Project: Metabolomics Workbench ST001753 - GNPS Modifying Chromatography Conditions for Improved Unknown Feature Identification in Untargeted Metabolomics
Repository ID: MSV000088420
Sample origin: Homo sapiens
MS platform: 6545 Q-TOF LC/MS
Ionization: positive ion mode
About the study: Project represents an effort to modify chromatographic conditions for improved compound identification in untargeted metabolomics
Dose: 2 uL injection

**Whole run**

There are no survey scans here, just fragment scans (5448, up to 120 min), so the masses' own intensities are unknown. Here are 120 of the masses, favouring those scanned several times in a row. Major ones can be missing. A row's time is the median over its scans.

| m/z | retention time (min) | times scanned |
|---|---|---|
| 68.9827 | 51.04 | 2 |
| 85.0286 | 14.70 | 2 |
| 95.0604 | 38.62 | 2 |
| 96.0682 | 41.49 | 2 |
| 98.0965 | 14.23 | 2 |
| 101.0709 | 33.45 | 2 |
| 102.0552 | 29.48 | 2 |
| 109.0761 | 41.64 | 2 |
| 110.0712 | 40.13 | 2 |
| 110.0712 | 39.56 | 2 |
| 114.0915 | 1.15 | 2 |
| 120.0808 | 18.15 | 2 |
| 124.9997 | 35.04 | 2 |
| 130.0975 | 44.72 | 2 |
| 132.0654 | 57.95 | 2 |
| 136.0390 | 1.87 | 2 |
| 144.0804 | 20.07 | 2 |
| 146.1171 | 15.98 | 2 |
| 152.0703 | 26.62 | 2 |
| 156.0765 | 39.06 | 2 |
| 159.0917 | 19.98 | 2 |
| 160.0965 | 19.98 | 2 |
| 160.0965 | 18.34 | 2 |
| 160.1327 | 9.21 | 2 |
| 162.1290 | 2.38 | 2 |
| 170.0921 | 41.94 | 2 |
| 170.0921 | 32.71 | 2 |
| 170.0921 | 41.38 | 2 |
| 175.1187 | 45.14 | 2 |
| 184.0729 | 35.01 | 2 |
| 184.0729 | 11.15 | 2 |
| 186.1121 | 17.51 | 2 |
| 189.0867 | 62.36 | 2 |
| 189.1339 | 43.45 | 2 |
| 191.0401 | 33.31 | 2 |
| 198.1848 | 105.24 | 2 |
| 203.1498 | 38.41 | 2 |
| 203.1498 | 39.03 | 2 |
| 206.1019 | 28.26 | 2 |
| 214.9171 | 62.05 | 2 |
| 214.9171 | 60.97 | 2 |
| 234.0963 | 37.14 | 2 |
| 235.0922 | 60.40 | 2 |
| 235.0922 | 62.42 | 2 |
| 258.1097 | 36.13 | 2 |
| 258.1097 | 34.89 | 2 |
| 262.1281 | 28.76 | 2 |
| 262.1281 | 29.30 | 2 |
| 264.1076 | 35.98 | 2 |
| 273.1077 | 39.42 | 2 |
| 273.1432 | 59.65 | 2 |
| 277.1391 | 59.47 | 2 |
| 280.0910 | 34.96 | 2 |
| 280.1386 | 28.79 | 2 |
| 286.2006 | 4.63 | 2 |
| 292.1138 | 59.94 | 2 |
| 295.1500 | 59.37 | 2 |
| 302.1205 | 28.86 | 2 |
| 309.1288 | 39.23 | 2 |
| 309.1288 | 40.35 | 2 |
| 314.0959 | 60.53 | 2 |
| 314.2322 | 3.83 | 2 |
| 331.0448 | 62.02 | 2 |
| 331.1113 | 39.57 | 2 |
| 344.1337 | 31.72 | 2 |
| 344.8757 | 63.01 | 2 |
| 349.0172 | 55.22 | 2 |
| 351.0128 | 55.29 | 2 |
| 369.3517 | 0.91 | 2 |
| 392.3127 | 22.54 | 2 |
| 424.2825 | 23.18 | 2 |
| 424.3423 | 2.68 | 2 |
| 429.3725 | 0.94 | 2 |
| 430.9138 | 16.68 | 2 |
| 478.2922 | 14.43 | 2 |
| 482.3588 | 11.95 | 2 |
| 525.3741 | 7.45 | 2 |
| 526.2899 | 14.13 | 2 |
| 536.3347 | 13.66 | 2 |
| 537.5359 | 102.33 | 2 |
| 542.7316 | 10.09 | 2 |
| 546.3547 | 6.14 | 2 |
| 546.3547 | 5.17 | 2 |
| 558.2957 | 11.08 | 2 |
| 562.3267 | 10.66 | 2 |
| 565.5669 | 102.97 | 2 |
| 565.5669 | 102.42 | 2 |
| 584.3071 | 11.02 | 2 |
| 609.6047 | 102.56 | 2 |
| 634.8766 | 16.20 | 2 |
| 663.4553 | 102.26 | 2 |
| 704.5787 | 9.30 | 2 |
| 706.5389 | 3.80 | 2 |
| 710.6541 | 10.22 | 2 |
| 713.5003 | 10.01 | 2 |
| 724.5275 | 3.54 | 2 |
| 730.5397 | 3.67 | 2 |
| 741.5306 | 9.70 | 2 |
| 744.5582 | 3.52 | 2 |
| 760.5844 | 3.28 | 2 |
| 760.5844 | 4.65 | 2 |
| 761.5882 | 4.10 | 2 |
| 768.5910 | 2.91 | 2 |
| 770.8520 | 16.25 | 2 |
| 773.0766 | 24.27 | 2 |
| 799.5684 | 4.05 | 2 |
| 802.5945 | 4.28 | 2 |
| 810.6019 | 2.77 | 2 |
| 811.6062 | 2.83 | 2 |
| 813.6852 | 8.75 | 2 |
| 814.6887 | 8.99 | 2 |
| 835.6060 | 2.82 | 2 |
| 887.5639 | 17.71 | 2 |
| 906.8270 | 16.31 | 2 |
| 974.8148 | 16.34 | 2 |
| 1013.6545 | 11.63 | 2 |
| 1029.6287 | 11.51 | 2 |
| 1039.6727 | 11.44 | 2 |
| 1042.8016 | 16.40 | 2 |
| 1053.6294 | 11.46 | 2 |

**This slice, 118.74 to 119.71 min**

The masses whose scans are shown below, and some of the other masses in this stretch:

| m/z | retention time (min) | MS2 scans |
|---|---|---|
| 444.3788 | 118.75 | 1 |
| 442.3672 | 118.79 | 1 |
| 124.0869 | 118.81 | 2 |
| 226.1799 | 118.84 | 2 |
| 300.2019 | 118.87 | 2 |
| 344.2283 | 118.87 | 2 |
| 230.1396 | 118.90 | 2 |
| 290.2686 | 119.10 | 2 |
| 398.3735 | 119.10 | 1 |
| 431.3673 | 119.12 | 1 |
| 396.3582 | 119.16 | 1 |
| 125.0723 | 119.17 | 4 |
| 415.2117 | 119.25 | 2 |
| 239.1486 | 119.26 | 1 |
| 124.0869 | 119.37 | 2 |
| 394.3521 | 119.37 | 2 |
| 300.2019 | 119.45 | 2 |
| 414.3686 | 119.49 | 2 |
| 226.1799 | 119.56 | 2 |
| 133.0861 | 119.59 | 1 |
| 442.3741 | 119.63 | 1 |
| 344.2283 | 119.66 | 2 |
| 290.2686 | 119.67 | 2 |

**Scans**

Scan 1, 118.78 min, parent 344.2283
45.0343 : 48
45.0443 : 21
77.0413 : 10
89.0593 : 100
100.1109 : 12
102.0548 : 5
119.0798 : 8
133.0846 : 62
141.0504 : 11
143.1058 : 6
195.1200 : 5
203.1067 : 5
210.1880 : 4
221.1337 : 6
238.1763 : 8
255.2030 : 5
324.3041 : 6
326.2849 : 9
Tentatively heptaethylene glycol, OCCOCCOCCOCCOCCOCCOCCO (C14H30O8, [M+NH4]+). This scan alone may not settle the call. Confidence 0.52.
Candidates for C14H30O8 [M+NH4]+, with the chance of each:
heptaethylene glycol, OCCOCCOCCOCCOCCOCCOCCO, p=0.52
not listed, p=0.48
Peak formulas, by exact mass:
143.1058 C8H15O2+
89.0593 C4H9O2+
45.0343 C2H5O+

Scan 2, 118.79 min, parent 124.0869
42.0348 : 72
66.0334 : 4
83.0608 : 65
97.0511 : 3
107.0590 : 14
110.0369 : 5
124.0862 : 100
Composition C6H10N3+; not identified further. This scan alone may not settle the call.

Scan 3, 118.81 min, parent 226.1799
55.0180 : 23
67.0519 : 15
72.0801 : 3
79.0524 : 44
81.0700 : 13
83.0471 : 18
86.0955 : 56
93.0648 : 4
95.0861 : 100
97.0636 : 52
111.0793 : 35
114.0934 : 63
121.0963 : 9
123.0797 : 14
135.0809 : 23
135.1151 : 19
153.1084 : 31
Ion C13H24NO2+, likely [M+H]+ of C13H23NO2; structure open. Confidence 0.82.
Peak formulas, by exact mass:
123.0797 C8H11O+
111.0793 C7H11O+
97.0636 C6H9O+
95.0861 C7H11+
86.0955 C5H12N+
81.0700 C6H9+
55.0180 C3H3O+

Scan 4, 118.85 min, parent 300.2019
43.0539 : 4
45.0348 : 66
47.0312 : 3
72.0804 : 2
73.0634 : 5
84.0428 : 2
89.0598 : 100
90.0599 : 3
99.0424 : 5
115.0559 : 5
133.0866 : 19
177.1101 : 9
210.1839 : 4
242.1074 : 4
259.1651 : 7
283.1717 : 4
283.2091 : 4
Likely Hexaethylene glycol, OCCOCCOCCOCCOCCOCCO (C12H26O7, [M+NH4]+). Confidence 0.89.
Candidates for C12H26O7 [M+NH4]+, with the chance of each:
Hexaethylene glycol, OCCOCCOCCOCCOCCOCCO, p=0.89
not listed, p=0.11
Peak formulas, by exact mass:
133.0866 C6H13O3+
89.0598 C4H9O2+
43.0539 C3H7+

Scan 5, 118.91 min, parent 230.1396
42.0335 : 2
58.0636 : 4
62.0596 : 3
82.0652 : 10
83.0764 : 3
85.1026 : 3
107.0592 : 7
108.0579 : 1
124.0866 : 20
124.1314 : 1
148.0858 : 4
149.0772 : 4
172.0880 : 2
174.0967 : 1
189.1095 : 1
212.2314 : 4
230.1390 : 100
Composition C12H16N5+; not identified further. This scan alone may not settle the call. Confidence 0.98.
Peak formulas, by exact mass:
230.1390 C12H16N5+ precursor
148.0858 C8H10N3+
124.0866 C6H10N3+
107.0592 C6H7N2+
82.0652 C5H8N+
42.0335 C2H4N+

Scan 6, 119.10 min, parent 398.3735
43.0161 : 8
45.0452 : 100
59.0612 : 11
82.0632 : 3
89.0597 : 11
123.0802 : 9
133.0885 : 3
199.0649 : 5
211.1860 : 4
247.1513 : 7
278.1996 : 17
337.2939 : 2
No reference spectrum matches. Tentative formulas, best first: C23H48N3O2+ 0.39. By mass alone: 89.0597 C4H9O2+, 59.0612 C2H7N2+.

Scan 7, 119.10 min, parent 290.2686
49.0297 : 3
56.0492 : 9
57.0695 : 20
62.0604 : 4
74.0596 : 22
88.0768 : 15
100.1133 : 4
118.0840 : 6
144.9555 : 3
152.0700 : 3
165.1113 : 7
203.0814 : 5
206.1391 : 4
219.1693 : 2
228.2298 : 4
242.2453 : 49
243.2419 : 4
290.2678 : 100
Composition C16H36NO3+; not identified further. This scan alone may not settle the call.

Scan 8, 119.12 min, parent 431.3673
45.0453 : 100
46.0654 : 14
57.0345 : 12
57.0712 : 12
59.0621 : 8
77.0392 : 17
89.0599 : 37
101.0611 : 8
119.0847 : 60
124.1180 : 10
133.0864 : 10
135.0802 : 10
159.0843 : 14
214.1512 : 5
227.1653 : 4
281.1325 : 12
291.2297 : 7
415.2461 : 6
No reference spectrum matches. Formula: undetermined. By mass alone: 133.0864 C6H13O3+, 119.0847 C9H11+, 89.0599 C4H9O2+, 77.0392 C6H5+, 46.0654 C2H8N+. Often a marker: 89.0599 (polyethylene glycol unit); isomers are possible.

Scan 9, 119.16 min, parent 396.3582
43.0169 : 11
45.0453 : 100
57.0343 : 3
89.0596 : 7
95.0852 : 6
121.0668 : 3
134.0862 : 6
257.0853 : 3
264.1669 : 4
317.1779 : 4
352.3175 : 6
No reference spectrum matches. Tentative formulas, best first: C23H46N3O2+ 0.52. If right, neutral C23H45N3O2, [M+H]+. If C23H46N3O2+: fragment formulas: 95.0852 C7H11+, 43.0169 C2H3O+.

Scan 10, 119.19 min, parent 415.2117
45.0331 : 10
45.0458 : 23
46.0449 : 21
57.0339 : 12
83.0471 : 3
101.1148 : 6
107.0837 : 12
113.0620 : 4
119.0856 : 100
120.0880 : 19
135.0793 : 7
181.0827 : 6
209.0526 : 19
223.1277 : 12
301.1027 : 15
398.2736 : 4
Composition C24H31O6+; not identified further. Confidence 0.92.
Peak formulas, by exact mass:
135.0793 C9H11O+
119.0856 C9H11+
57.0339 C3H5O+
45.0331 C2H5O+

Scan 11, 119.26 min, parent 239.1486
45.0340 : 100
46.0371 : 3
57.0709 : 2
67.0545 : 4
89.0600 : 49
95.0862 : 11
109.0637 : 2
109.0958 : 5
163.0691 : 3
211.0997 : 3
Likely pentaethylene glycol, OCCOCCOCCOCCOCCO (C10H22O6, [M+H]+). Confidence 0.76.
Candidates for C10H22O6 [M+H]+, with the chance of each:
pentaethylene glycol, OCCOCCOCCOCCOCCO, p=0.76
not listed, p=0.24
Peak formulas, by exact mass:
95.0862 C7H11+
89.0600 C4H9O2+
67.0545 C5H7+
45.0340 C2H5O+

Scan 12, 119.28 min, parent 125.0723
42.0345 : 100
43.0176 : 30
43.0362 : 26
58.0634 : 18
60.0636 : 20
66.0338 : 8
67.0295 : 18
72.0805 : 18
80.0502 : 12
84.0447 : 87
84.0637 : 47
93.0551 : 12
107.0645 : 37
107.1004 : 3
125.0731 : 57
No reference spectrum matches. Formula: undetermined. Losses from the precursor: CH3NO to 80.0502. By mass alone: 84.0447 C4H6NO+, 80.0502 C5H6N+, 67.0295 C3H3N2+, 66.0338 C4H4N+, 43.0176 C2H3O+, 42.0345 C2H4N+. Often a marker: 84.0447 (glutamate or glutamine fragment); isomers are possible.

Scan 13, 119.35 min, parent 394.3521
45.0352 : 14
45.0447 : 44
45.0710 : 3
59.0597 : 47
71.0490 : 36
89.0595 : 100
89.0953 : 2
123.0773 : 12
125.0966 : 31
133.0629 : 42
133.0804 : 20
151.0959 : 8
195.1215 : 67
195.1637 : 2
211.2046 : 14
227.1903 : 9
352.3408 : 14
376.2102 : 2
Ion C21H48NO5+, likely [M+NH4]+ of C21H44O5; structure open. This scan alone may not settle the call. Confidence 0.90.
Candidates for C21H44O5 [M+NH4]+, with the chance of each:
2-[2-[2-(2-tridecoxyethoxy)ethoxy]ethoxy]ethanol, CCCCCCCCCCCCCOCCOCCOCCOCCO, p=0.12
2-[2-[2-(2-tridecan-7-yloxyethoxy)ethoxy]ethoxy]ethanol, CCCCCCC(CCCCCC)OCCOCCOCCOCCO, p=0.06
CCCCCCCCCCCC(C)OCCOCCOCCOCCO (in silico), p=0.04
not listed, p=0.78
Peak formulas, by exact mass:
211.2046 C14H27O+
195.1215 C8H19O5+
151.0959 C6H15O4+
125.0966 C8H13O+
71.0490 C4H7O+

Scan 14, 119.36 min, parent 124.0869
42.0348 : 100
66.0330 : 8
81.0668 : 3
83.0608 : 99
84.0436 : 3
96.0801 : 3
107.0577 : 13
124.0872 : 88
Composition C6H10N3+; not identified further. This scan alone may not settle the call.

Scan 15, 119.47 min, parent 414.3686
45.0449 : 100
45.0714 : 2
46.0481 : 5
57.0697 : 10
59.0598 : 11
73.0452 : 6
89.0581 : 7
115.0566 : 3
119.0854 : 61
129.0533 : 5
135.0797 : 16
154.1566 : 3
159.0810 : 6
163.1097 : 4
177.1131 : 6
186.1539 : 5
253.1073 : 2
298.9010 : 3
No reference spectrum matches. Tentative formulas, best first: C23H48N3O3+ 0.44. By mass alone: 119.0854 C9H11+, 59.0598 C2H7N2+, 57.0697 C4H9+.

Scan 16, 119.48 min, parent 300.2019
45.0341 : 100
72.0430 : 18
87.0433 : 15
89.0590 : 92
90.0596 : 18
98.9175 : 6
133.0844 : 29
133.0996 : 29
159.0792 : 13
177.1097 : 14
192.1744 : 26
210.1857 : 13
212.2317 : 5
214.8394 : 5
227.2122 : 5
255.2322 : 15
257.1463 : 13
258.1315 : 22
Likely Hexaethylene glycol, OCCOCCOCCOCCOCCOCCO (C12H26O7, [M+NH4]+). Confidence 0.83.
Candidates for C12H26O7 [M+NH4]+, with the chance of each:
Hexaethylene glycol, OCCOCCOCCOCCOCCOCCO, p=0.83
not listed, p=0.17
Peak formulas, by exact mass:
159.0792 C11H11O+
89.0590 C4H9O2+
87.0433 C4H7O2+
45.0341 C2H5O+

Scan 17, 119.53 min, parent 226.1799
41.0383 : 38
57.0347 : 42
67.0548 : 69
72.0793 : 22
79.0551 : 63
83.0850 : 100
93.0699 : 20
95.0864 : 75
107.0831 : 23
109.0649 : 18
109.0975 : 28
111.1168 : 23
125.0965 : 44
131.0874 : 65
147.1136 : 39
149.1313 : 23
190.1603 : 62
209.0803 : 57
Composition C13H24NO2+; not identified further.

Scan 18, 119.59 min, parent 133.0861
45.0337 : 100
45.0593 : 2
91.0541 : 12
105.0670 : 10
Ion C6H13O3+, likely [M+H]+ of C6H12O3; structure open. Confidence 0.87.
Candidates for C6H12O3 [M+H]+, with the chance of each:
Paraldehyde, CC1OC(C)OC(C)O1, p=0.37
not listed, p=0.63
Peak formulas, by exact mass:
45.0337 C2H5O+

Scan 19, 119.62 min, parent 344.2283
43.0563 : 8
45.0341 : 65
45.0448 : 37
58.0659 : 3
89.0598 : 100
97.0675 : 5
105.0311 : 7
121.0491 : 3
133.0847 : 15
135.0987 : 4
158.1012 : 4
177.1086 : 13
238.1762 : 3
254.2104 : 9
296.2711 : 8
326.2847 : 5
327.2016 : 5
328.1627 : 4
Likely heptaethylene glycol, OCCOCCOCCOCCOCCOCCOCCO (C14H30O8, [M+NH4]+). This scan alone may not settle the call. Confidence 0.83.
Candidates for C14H30O8 [M+NH4]+, with the chance of each:
heptaethylene glycol, OCCOCCOCCOCCOCCOCCOCCO, p=0.83
not listed, p=0.17
Peak formulas, by exact mass:
327.2016 C14H31O8+
133.0847 C6H13O3+
89.0598 C4H9O2+
45.0341 C2H5O+

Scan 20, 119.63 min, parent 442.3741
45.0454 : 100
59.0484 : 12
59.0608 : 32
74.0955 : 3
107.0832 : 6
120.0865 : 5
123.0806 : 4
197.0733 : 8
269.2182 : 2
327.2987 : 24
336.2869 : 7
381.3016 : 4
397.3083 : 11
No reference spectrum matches. Formula: undetermined. By mass alone: 59.0608 C2H7N2+, 59.0484 C3H7O+.

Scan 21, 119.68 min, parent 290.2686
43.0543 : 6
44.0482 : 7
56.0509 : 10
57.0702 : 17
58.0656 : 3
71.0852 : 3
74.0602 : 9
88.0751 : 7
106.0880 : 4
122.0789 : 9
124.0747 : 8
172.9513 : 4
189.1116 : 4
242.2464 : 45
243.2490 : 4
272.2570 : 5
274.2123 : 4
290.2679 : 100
Ion C16H36NO3+, likely [M+H]+ of C16H35NO3; structure open. Confidence 0.74.
Candidates for C16H35NO3 [M+H]+, with the chance of each:
N,N-bis(2-hydroxyethyl)dodecan-1-amine oxide, CCCCCCCCCCCC[N+]([O-])(CCO)CCO, p=0.37
not listed, p=0.63
Peak formulas, by exact mass:
290.2679 C16H36NO3+ precursor
272.2570 C16H34NO2+
242.2464 C15H32NO+
88.0751 C4H10NO+
74.0602 C3H8NO+
71.0852 C5H11+
58.0656 C3H8N+
57.0702 C4H9+
43.0543 C3H7+

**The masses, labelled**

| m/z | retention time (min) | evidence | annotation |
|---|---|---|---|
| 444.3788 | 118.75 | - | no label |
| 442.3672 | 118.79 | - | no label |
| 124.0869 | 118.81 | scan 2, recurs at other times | probably C6H10N3+ (perhaps background, or a peak's tail) |
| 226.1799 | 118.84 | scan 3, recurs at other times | probably C13H23NO2 [M+H]+ (perhaps background, or a peak's tail) |
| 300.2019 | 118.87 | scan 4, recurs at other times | likely Hexaethylene glycol, C12H26O7 [M+NH4]+, usually a lab contaminant (perhaps background, or a peak's tail) |
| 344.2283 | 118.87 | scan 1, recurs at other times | tentatively heptaethylene glycol, C14H30O8 [M+NH4]+, usually a lab contaminant (perhaps background, or a peak's tail) |
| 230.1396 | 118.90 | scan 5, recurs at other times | probably C12H16N5+ (perhaps background, or a peak's tail) |
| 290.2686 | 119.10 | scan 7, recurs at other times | probably C16H36NO3+ (perhaps background, or a peak's tail) |
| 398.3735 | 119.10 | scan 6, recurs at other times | no label (perhaps background, or a peak's tail) |
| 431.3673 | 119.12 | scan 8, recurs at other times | no label (perhaps background, or a peak's tail) |
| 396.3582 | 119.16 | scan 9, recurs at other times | no label (perhaps background, or a peak's tail) |
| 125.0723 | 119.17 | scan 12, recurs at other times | no label (perhaps background, or a peak's tail) |
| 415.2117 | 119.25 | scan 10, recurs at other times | C24H31O6+ (perhaps background, or a peak's tail) |
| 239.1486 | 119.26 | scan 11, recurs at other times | likely pentaethylene glycol, C10H22O6 [M+H]+, usually a lab contaminant (perhaps background, or a peak's tail) |
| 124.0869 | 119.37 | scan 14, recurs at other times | probably C6H10N3+ (perhaps background, or a peak's tail) |
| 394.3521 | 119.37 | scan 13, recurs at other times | probably C21H44O5 [M+NH4]+ (perhaps background, or a peak's tail) |
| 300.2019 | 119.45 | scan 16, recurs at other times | likely Hexaethylene glycol, C12H26O7 [M+NH4]+, usually a lab contaminant (perhaps background, or a peak's tail) |
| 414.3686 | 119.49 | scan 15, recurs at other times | no label (perhaps background, or a peak's tail) |
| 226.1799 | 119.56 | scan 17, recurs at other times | probably C13H24NO2+ (perhaps background, or a peak's tail) |
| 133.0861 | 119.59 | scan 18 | probably C6H12O3 [M+H]+ |
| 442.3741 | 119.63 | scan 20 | no label |
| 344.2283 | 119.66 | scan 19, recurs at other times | likely heptaethylene glycol, C14H30O8 [M+NH4]+, usually a lab contaminant (perhaps background, or a peak's tail) |
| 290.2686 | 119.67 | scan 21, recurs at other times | probably C16H35NO3 [M+H]+ (perhaps background, or a peak's tail) |